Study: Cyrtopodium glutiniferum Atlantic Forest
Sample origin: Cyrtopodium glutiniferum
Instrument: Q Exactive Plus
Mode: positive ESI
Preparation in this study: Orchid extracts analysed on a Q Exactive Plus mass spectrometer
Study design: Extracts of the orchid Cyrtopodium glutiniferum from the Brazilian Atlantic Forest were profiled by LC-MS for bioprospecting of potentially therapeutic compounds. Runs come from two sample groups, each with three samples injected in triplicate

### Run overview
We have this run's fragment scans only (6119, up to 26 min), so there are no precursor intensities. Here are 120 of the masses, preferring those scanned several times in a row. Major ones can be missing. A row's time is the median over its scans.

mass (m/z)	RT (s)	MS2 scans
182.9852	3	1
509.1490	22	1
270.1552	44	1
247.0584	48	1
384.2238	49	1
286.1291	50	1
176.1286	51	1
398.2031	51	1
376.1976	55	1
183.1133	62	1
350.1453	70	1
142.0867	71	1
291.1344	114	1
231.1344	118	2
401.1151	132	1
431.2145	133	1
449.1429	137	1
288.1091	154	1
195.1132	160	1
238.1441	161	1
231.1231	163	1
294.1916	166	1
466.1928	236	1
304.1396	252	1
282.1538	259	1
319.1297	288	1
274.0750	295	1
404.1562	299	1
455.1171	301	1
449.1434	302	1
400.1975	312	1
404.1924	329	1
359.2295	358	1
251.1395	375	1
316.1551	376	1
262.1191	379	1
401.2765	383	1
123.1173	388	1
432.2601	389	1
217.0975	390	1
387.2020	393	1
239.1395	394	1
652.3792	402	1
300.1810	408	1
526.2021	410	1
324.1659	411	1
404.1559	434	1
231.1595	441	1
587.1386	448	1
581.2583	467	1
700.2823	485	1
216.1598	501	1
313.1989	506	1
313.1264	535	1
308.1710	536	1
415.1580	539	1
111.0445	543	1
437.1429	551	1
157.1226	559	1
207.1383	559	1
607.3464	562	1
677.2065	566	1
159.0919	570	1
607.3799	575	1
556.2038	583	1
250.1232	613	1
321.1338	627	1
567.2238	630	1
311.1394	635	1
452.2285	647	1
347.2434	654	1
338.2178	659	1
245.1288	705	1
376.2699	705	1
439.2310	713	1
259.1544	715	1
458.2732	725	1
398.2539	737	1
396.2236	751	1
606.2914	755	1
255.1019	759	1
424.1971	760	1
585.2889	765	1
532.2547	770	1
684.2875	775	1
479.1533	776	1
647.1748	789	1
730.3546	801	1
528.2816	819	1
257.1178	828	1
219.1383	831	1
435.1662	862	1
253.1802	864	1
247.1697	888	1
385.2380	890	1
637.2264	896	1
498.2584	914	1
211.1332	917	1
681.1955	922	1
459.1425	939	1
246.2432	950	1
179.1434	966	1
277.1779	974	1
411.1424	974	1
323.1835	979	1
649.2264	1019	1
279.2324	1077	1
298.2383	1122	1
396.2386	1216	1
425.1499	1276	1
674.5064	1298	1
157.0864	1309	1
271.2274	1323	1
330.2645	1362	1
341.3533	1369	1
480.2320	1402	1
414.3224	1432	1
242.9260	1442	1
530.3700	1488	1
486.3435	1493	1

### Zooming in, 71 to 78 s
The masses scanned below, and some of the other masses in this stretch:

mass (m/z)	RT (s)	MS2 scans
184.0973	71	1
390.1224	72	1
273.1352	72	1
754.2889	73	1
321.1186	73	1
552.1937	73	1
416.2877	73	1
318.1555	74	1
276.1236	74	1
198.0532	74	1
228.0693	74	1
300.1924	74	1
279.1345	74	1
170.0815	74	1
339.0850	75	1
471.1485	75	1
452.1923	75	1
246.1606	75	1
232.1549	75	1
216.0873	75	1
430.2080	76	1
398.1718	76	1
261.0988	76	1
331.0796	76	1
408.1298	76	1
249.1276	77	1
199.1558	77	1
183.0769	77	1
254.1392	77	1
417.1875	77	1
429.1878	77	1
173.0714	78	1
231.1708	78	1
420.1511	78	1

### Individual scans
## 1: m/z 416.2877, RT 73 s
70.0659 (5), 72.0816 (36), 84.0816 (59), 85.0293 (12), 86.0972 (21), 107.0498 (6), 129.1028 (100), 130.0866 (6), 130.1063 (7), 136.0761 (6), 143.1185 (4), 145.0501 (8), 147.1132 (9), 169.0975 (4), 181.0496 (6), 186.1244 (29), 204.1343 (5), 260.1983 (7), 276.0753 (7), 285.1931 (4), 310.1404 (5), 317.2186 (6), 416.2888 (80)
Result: By mass alone: 147.1132 C6H15N2O2+, 145.0501 C6H9O4+, 136.0761 C8H10NO+, 130.0866 C6H12NO2+, 129.1028 C6H13N2O+, 107.0498 C7H7O+, 86.0972 C5H12N+, 85.0293 C4H5O2+, 84.0816 C5H10N+, 72.0816 C4H10N+, 70.0659 C4H8N+. Formula candidates: C19H38N5O5+ 0.34.

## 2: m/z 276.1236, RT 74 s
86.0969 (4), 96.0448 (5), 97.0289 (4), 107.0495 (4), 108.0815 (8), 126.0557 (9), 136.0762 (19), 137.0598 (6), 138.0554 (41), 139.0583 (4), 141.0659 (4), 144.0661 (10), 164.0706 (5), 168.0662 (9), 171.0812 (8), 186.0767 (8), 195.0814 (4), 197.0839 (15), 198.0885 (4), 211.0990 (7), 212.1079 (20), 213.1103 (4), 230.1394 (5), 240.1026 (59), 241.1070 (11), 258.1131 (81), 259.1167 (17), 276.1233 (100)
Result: C15H18NO4+; most likely C15H17NO4 as [M+H]+. No structure assigned.
Peak formulas, by exact mass: m/z 86.0969 C5H12N+ loss of C10H6O4; m/z 96.0448 C5H6NO+ loss of C10H12O3; m/z 97.0289 C5H5O2+ loss of C10H13NO2; m/z 107.0495 C7H7O+ loss of C8H11NO3; m/z 108.0815 C7H10N+ loss of C8H8O4; m/z 126.0557 C6H8NO2+ loss of C9H10O2; m/z 136.0762 C8H10NO+ loss of C7H8O3; m/z 137.0598 C8H9O2+ loss of C7H9NO2; m/z 138.0554 C7H8NO2+ loss of C8H10O2; m/z 144.0661 C6H10NO3+ loss of C9H8O; m/z 164.0706 C9H10NO2+ loss of C6H8O2; m/z 168.0662 C8H10NO3+ loss of C7H8O; m/z 171.0812 C12H11O+ loss of C3H7NO3; m/z 186.0767 C8H12NO4+ loss of C7H6; m/z 195.0814 C14H11O+; m/z 197.0839 C13H11NO+•; m/z 212.1079 C14H14NO+ loss of CH2O2 + H2O; m/z 240.1026 C15H14NO2+ loss of 2 H2O; m/z 258.1131 C15H16NO3+ loss of H2O; m/z 276.1233 C15H18NO4+ precursor

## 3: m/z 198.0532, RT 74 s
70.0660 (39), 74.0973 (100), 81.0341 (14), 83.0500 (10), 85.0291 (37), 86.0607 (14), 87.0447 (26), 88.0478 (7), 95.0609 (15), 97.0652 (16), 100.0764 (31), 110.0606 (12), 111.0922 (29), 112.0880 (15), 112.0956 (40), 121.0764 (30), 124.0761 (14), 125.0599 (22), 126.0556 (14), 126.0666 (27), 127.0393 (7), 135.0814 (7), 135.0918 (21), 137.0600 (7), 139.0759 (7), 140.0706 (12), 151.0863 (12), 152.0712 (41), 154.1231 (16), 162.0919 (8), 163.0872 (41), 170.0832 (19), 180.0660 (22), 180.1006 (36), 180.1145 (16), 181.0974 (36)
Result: Ion formula C10H9NNaO2+; adduct and structure open. This ion alone may not settle the call. Much of the strong signal is not assigned to this ion.

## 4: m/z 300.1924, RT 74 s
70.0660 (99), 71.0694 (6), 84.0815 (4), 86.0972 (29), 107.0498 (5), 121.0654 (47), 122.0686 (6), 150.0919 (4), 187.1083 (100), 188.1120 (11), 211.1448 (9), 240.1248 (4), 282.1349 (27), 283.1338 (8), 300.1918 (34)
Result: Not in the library, but it fragments like diprotin A (CCC(C)C(N)C(=O)N1CCCC1C(=O)NC(C(=O)O)C(C)CC) offset by -42.0470 = -C3H6. Formula C14H25N3O4, [M+H]+. The formula is firmer than the structure.
Peak formulas, by exact mass: m/z 70.0660 C4H8N+; m/z 84.0815 C5H10N+; m/z 86.0972 C5H12N+; m/z 187.1083 C8H15N2O3+ loss of C6H11NO; m/z 211.1448 C11H19N2O2+ loss of C3H7NO2; m/z 300.1918 C14H26N3O4+ precursor

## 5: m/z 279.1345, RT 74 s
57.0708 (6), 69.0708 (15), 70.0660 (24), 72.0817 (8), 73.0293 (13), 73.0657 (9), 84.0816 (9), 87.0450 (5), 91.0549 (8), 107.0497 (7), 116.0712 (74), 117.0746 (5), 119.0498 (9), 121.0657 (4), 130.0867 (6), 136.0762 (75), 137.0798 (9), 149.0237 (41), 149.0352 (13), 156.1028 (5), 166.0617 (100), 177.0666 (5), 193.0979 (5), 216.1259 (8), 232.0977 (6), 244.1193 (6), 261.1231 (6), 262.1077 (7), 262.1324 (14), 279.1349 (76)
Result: Ion formula probably C14H19N2O4+. Class: Carboxylic acids and derivatives.
Peak formulas, by exact mass: m/z 57.0708 C4H9+; m/z 69.0708 C5H9+; m/z 70.0660 C4H8N+; m/z 72.0817 C4H10N+; m/z 73.0293 C3H5O2+; m/z 73.0657 C4H9O+; m/z 84.0816 C5H10N+ loss of C9H9NO4; m/z 87.0450 C4H7O2+ loss of C10H12N2O2; m/z 91.0549 C7H7+ loss of C7H12N2O4; m/z 107.0497 C7H7O+ loss of C7H12N2O3; m/z 116.0712 C5H10NO2+ loss of C9H9NO2; m/z 119.0498 C8H7O+ loss of C6H12N2O3; m/z 121.0657 C8H9O+ loss of C6H10N2O3; m/z 130.0867 C6H12NO2+ loss of C8H7NO2; m/z 136.0762 C8H10NO+ loss of C6H9NO3; m/z 149.0237 C8H5O3+ loss of C6H14N2O; m/z 149.0352 C7H5N2O2+ loss of C7H14O2; m/z 156.1028 C8H14NO2+ loss of C6H5NO2; m/z 177.0666 C9H9N2O2+ loss of C5H10O2; m/z 193.0979 C10H13N2O2+ loss of C4H6O2; m/z 232.0977 C13H14NO3+ loss of CH5NO; m/z 262.1324 C14H18N2O3+•; m/z 279.1349 C14H19N2O4+ precursor

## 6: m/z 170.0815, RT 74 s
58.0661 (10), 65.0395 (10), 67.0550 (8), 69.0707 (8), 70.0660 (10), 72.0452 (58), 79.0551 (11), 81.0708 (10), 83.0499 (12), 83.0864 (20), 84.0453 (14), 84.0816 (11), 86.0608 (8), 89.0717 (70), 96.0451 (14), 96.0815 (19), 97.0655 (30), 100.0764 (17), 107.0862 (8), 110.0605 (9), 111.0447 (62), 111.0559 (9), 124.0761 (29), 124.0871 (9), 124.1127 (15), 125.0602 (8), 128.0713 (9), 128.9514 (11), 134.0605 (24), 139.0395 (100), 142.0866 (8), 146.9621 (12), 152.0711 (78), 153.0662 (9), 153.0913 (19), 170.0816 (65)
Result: C8H12NO3+; most likely C8H11NO3 as [M+H]+. No structure assigned.
Peak formulas, by exact mass: m/z 58.0661 C3H8N+ loss of C5H4O3; m/z 65.0395 C5H5+ loss of C3H7NO3; m/z 67.0550 C5H7+ loss of C3H5NO3; m/z 69.0707 C5H9+ loss of C3H3NO3; m/z 70.0660 C4H8N+ loss of C4H4O3; m/z 72.0452 C3H6NO+ loss of C5H6O2; m/z 79.0551 C6H7+ loss of C2H5NO3; m/z 81.0708 C6H9+ loss of C2H3NO3; m/z 83.0499 C5H7O+ loss of C3H5NO2; m/z 83.0864 C6H11+ loss of C2HNO3; m/z 84.0453 C4H6NO+ loss of C4H6O2; m/z 84.0816 C5H10N+ loss of C3H2O3; m/z 86.0608 C4H8NO+ loss of C4H4O2; m/z 96.0451 C5H6NO+ loss of C3H6O2; m/z 96.0815 C6H10N+ loss of C2H2O3; m/z 97.0655 C6H9O+ loss of C2H3NO2; m/z 100.0764 C5H10NO+ loss of C3H2O2; m/z 110.0605 C6H8NO+ loss of C2H4O2; m/z 111.0447 C6H7O2+ loss of C2H5NO; m/z 124.0761 C7H10NO+ loss of CH2O2; m/z 125.0602 C7H9O2+ loss of CH3NO; m/z 128.0713 C6H10NO2+ loss of C2H2O; m/z 134.0605 C8H8NO+ loss of 2 H2O; m/z 139.0395 C7H7O3+ loss of CH5N; m/z 142.0866 C7H12NO2+ loss of CO; m/z 152.0711 C8H10NO2+ loss of H2O; m/z 170.0816 C8H12NO3+ precursor

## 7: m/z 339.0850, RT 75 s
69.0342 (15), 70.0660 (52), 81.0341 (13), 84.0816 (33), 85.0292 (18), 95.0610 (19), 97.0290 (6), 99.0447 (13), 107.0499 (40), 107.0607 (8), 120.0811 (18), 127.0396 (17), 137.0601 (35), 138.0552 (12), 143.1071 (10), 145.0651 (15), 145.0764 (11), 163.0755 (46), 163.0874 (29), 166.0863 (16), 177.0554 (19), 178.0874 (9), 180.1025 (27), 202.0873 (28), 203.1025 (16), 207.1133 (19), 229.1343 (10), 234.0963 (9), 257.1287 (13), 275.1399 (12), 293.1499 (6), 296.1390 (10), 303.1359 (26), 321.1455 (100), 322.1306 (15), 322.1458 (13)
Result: By mass alone: 145.0764 C9H9N2+, 145.0651 C10H9O+, 143.1071 C8H15O2+, 127.0396 C6H7O3+, 120.0811 C8H10N+, 107.0607 C6H7N2+, 107.0499 C7H7O+, 99.0447 C5H7O2+, 97.0290 C5H5O2+, 95.0610 C5H7N2+, 85.0292 C4H5O2+, 84.0816 C5H10N+, 81.0341 C5H5O+, 69.0342 C4H5O+.

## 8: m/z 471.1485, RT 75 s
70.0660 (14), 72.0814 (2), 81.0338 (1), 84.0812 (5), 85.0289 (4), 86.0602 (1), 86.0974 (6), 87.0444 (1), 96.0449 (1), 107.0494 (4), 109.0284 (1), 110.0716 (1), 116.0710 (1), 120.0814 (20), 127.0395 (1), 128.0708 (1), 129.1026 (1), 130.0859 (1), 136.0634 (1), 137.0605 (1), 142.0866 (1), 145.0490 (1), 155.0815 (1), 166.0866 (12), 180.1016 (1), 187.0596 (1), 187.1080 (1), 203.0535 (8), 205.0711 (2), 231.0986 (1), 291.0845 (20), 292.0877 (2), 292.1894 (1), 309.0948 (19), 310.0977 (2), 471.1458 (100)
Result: By mass alone: 129.1026 C6H13N2O+, 120.0814 C8H10N+, 116.0710 C5H10NO2+, 110.0716 C5H8N3+, 107.0494 C7H7O+, 96.0449 C5H6NO+, 85.0289 C4H5O2+, 84.0812 C5H10N+, 72.0814 C4H10N+, 70.0660 C4H8N+.

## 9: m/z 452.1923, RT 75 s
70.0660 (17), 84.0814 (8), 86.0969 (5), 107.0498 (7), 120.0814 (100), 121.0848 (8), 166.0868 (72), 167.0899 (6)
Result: Ion formula probably C22H30NO9+.
Peak formulas, by exact mass: m/z 70.0660 C4H8N+; m/z 84.0814 C5H10N+; m/z 86.0969 C5H12N+; m/z 107.0498 C7H7O+; m/z 120.0814 C8H10N+; m/z 166.0868 C9H12NO2+

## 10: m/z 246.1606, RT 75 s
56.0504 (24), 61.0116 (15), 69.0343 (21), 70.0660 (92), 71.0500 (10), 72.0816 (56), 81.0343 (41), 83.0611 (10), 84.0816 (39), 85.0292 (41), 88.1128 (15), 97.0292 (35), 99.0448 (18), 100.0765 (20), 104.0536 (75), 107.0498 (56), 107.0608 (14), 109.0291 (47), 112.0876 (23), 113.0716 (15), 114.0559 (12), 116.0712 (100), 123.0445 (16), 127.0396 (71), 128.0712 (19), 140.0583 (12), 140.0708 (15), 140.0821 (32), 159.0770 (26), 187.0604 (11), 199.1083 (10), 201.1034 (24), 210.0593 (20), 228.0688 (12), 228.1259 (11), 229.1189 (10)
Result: Mass differences fit C2H7N to 201.1034. By mass alone: 140.0821 C6H10N3O+, 113.0716 C5H9N2O+, 112.0876 C5H10N3+, 107.0608 C6H7N2+, 107.0498 C7H7O+, 100.0765 C5H10NO+, 88.1128 C5H14N+, 84.0816 C5H10N+, 83.0611 C4H7N2+, 81.0343 C5H5O+, 72.0816 C4H10N+, 71.0500 C4H7O+, 70.0660 C4H8N+, 69.0343 C4H5O+.

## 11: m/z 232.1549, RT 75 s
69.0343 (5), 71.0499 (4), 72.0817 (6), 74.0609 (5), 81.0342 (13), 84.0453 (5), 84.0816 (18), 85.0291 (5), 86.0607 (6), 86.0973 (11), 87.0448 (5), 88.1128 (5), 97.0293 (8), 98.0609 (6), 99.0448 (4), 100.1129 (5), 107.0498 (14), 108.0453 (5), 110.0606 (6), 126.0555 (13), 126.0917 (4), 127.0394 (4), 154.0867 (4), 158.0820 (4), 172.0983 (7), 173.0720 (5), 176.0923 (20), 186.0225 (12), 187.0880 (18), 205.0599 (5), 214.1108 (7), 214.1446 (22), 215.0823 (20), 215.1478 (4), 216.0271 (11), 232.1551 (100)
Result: Ion formula probably C11H22NO4+.
Peak formulas, by exact mass: m/z 69.0343 C4H5O+ loss of C7H17NO3; m/z 71.0499 C4H7O+ loss of C7H15NO3; m/z 72.0817 C4H10N+ loss of C7H12O4; m/z 74.0609 C3H8NO+ loss of C8H14O3; m/z 81.0342 C5H5O+; m/z 84.0453 C4H6NO+ loss of C7H16O3; m/z 84.0816 C5H10N+ loss of C6H12O4; m/z 85.0291 C4H5O2+ loss of C7H17NO2; m/z 86.0607 C4H8NO+ loss of C7H14O3; m/z 86.0973 C5H12N+ loss of C6H10O4; m/z 87.0448 C4H7O2+ loss of C7H15NO2; m/z 88.1128 C5H14N+ loss of C6H8O4; m/z 97.0293 C5H5O2+; m/z 98.0609 C5H8NO+ loss of C6H14O3; m/z 99.0448 C5H7O2+ loss of C6H15NO2; m/z 100.1129 C6H14N+ loss of C5H8O4; m/z 107.0498 C7H7O+; m/z 108.0453 C6H6NO+; m/z 110.0606 C6H8NO+; m/z 126.0555 C6H8NO2+; m/z 126.0917 C7H12NO+ loss of C4H10O3; m/z 127.0394 C6H7O3+; m/z 154.0867 C8H12NO2+; m/z 158.0820 C7H12NO3+ loss of C4H10O; m/z 172.0983 C8H14NO3+ loss of C3H8O; m/z 176.0923 C7H14NO4+ loss of C4H8; m/z 214.1446 C11H20NO3+ loss of H2O; m/z 232.1551 C11H22NO4+ precursor

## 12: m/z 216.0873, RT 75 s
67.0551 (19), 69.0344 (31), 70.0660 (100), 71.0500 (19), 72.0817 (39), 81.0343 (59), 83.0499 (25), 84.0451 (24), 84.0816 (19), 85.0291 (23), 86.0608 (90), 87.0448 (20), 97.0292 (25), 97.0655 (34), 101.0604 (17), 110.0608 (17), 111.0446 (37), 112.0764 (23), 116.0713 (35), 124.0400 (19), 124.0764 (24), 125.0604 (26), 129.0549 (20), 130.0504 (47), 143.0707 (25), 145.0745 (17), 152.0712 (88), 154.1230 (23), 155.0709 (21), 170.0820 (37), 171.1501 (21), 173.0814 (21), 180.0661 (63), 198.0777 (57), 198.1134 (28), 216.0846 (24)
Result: C9H14NO5+; most likely C9H13NO5 as [M+H]+. No structure assigned.
Peak formulas, by exact mass: m/z 67.0551 C5H7+ loss of C4H7NO5; m/z 69.0344 C4H5O+ loss of C5H9NO4; m/z 70.0660 C4H8N+ loss of C5H6O5; m/z 71.0500 C4H7O+ loss of C5H7NO4; m/z 72.0817 C4H10N+ loss of C5H4O5; m/z 81.0343 C5H5O+ loss of C4H9NO4; m/z 83.0499 C5H7O+ loss of C4H7NO4; m/z 84.0451 C4H6NO+ loss of C5H8O4; m/z 84.0816 C5H10N+ loss of C4H4O5; m/z 85.0291 C4H5O2+ loss of C5H9NO3; m/z 86.0608 C4H8NO+ loss of C5H6O4; m/z 87.0448 C4H7O2+ loss of C5H7NO3; m/z 97.0292 C5H5O2+ loss of C4H9NO3; m/z 97.0655 C6H9O+ loss of C3H5NO4; m/z 101.0604 C5H9O2+ loss of C4H5NO3; m/z 110.0608 C6H8NO+ loss of C3H6O4; m/z 111.0446 C6H7O2+ loss of C3H7NO3; m/z 112.0764 C6H10NO+ loss of C3H4O4; m/z 116.0713 C5H10NO2+ loss of C4H4O3; m/z 124.0400 C6H6NO2+ loss of C3H8O3; m/z 124.0764 C7H10NO+ loss of C2H4O4; m/z 125.0604 C7H9O2+ loss of C2H5NO3; m/z 129.0549 C6H9O3+ loss of C3H5NO2; m/z 130.0504 C5H8NO3+ loss of C4H6O2; m/z 143.0707 C7H11O3+ loss of C2H3NO2; m/z 152.0712 C8H10NO2+ loss of CH2O2 + H2O; m/z 155.0709 C8H11O3+ loss of CH3NO2; m/z 170.0820 C8H12NO3+ loss of CH2O2; m/z 173.0814 C8H13O4+ loss of HNCO; m/z 180.0661 C9H10NO3+ loss of 2 H2O; m/z 198.0777 C9H12NO4+ loss of H2O

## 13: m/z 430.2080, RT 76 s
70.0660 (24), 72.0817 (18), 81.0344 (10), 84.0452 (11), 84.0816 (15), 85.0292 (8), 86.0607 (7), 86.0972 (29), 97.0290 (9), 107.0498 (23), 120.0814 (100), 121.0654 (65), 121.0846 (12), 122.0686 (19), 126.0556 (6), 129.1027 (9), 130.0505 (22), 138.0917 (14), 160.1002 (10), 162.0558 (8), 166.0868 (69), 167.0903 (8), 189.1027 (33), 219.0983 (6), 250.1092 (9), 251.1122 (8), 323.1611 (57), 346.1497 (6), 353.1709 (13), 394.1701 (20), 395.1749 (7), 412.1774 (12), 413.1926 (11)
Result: Ion formula probably C20H32NO9+. This ion alone may not settle the call.
Peak formulas, by exact mass: m/z 70.0660 C4H8N+; m/z 72.0817 C4H10N+; m/z 81.0344 C5H5O+; m/z 84.0452 C4H6NO+; m/z 84.0816 C5H10N+; m/z 85.0292 C4H5O2+; m/z 86.0607 C4H8NO+; m/z 86.0972 C5H12N+; m/z 97.0290 C5H5O2+; m/z 107.0498 C7H7O+; m/z 120.0814 C8H10N+; m/z 121.0654 C8H9O+; m/z 126.0556 C6H8NO2+; m/z 130.0505 C5H8NO3+; m/z 138.0917 C8H12NO+; m/z 162.0558 C9H8NO2+; m/z 166.0868 C9H12NO2+; m/z 250.1092 C13H16NO4+ loss of C7H16O5

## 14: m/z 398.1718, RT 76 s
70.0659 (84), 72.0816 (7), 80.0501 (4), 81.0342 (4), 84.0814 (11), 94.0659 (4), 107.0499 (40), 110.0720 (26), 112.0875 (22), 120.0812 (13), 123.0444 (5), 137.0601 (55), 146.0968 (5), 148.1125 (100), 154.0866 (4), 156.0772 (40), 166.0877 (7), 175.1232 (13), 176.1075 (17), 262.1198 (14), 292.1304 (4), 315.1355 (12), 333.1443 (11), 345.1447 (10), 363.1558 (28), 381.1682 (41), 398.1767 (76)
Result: Formula candidates: C21H24N3O5+ 0.61. The first would be C21H23N3O5 as [M+H]+. Under C21H24N3O5+: fragments: 315.1355 C17H19N2O4+, 292.1304 C14H18N3O4+, 262.1198 C13H16N3O3+, 176.1075 C11H14NO+, 175.1232 C11H15N2+, 166.0877 C9H12NO2+, 156.0772 C6H10N3O2+, 154.0866 C8H12NO2+, 148.1125 C10H14N+, 146.0968 C10H12N+, 137.0601 C8H9O2+, 123.0444 C7H7O2+, 120.0812 C8H10N+, 112.0875 C5H10N3+, 110.0720 C5H8N3+, 107.0499 C7H7O+, 94.0659 C6H8N+, 84.0814 C5H10N+, 81.0342 C5H5O+, 80.0501 C5H6N+, 72.0816 C4H10N+, 70.0659 C4H8N+.

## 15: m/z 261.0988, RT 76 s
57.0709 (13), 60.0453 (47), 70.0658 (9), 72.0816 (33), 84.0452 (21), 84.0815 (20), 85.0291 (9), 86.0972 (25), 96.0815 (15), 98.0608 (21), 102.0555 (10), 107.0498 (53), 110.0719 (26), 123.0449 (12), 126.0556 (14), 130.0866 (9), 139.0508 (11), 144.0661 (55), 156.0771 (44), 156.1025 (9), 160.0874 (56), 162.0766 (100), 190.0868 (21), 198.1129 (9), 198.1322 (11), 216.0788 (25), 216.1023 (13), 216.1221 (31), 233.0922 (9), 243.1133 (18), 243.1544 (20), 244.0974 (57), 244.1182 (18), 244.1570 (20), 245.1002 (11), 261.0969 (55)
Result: Mass differences fit CH3NO to 216.0788. By mass alone: 160.0874 C9H10N3+, 156.1025 C8H14NO2+, 144.0661 C6H10NO3+, 139.0508 C6H7N2O2+, 130.0866 C6H12NO2+, 126.0556 C6H8NO2+, 123.0449 C7H7O2+, 110.0719 C5H8N3+, 107.0498 C7H7O+, 102.0555 C4H8NO2+, 98.0608 C5H8NO+, 96.0815 C6H10N+, 86.0972 C5H12N+, 85.0291 C4H5O2+, 84.0815 C5H10N+, 84.0452 C4H6NO+, 72.0816 C4H10N+, 70.0658 C4H8N+.

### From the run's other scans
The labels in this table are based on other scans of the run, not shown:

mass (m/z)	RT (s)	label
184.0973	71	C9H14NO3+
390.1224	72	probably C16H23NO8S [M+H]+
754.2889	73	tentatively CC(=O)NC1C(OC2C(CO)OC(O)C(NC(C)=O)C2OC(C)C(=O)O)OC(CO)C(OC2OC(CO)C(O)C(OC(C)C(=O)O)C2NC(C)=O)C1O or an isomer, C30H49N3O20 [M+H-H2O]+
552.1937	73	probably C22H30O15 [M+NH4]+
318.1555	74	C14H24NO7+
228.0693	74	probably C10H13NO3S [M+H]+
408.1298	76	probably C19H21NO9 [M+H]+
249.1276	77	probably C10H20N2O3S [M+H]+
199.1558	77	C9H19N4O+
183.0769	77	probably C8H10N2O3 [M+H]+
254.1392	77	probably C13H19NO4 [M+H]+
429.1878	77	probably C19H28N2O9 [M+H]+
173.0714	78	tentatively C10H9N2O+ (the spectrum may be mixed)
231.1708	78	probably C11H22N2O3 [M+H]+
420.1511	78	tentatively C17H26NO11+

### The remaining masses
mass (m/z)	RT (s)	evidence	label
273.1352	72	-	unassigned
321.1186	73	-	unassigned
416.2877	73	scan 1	unassigned
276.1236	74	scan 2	probably C15H17NO4 [M+H]+
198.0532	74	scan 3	probably C10H9NNaO2+ (the spectrum may be mixed)
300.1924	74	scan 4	probably C14H25N3O4 [M+H]+
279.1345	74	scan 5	tentatively C14H19N2O4+
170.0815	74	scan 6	probably C8H11NO3 [M+H]+
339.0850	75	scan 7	unassigned
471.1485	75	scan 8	unassigned
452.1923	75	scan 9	tentatively C22H30NO9+
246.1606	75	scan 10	unassigned
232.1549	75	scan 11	tentatively C11H22NO4+
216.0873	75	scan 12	probably C9H13NO5 [M+H]+
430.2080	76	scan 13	tentatively C20H32NO9+
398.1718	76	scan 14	unassigned
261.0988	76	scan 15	unassigned
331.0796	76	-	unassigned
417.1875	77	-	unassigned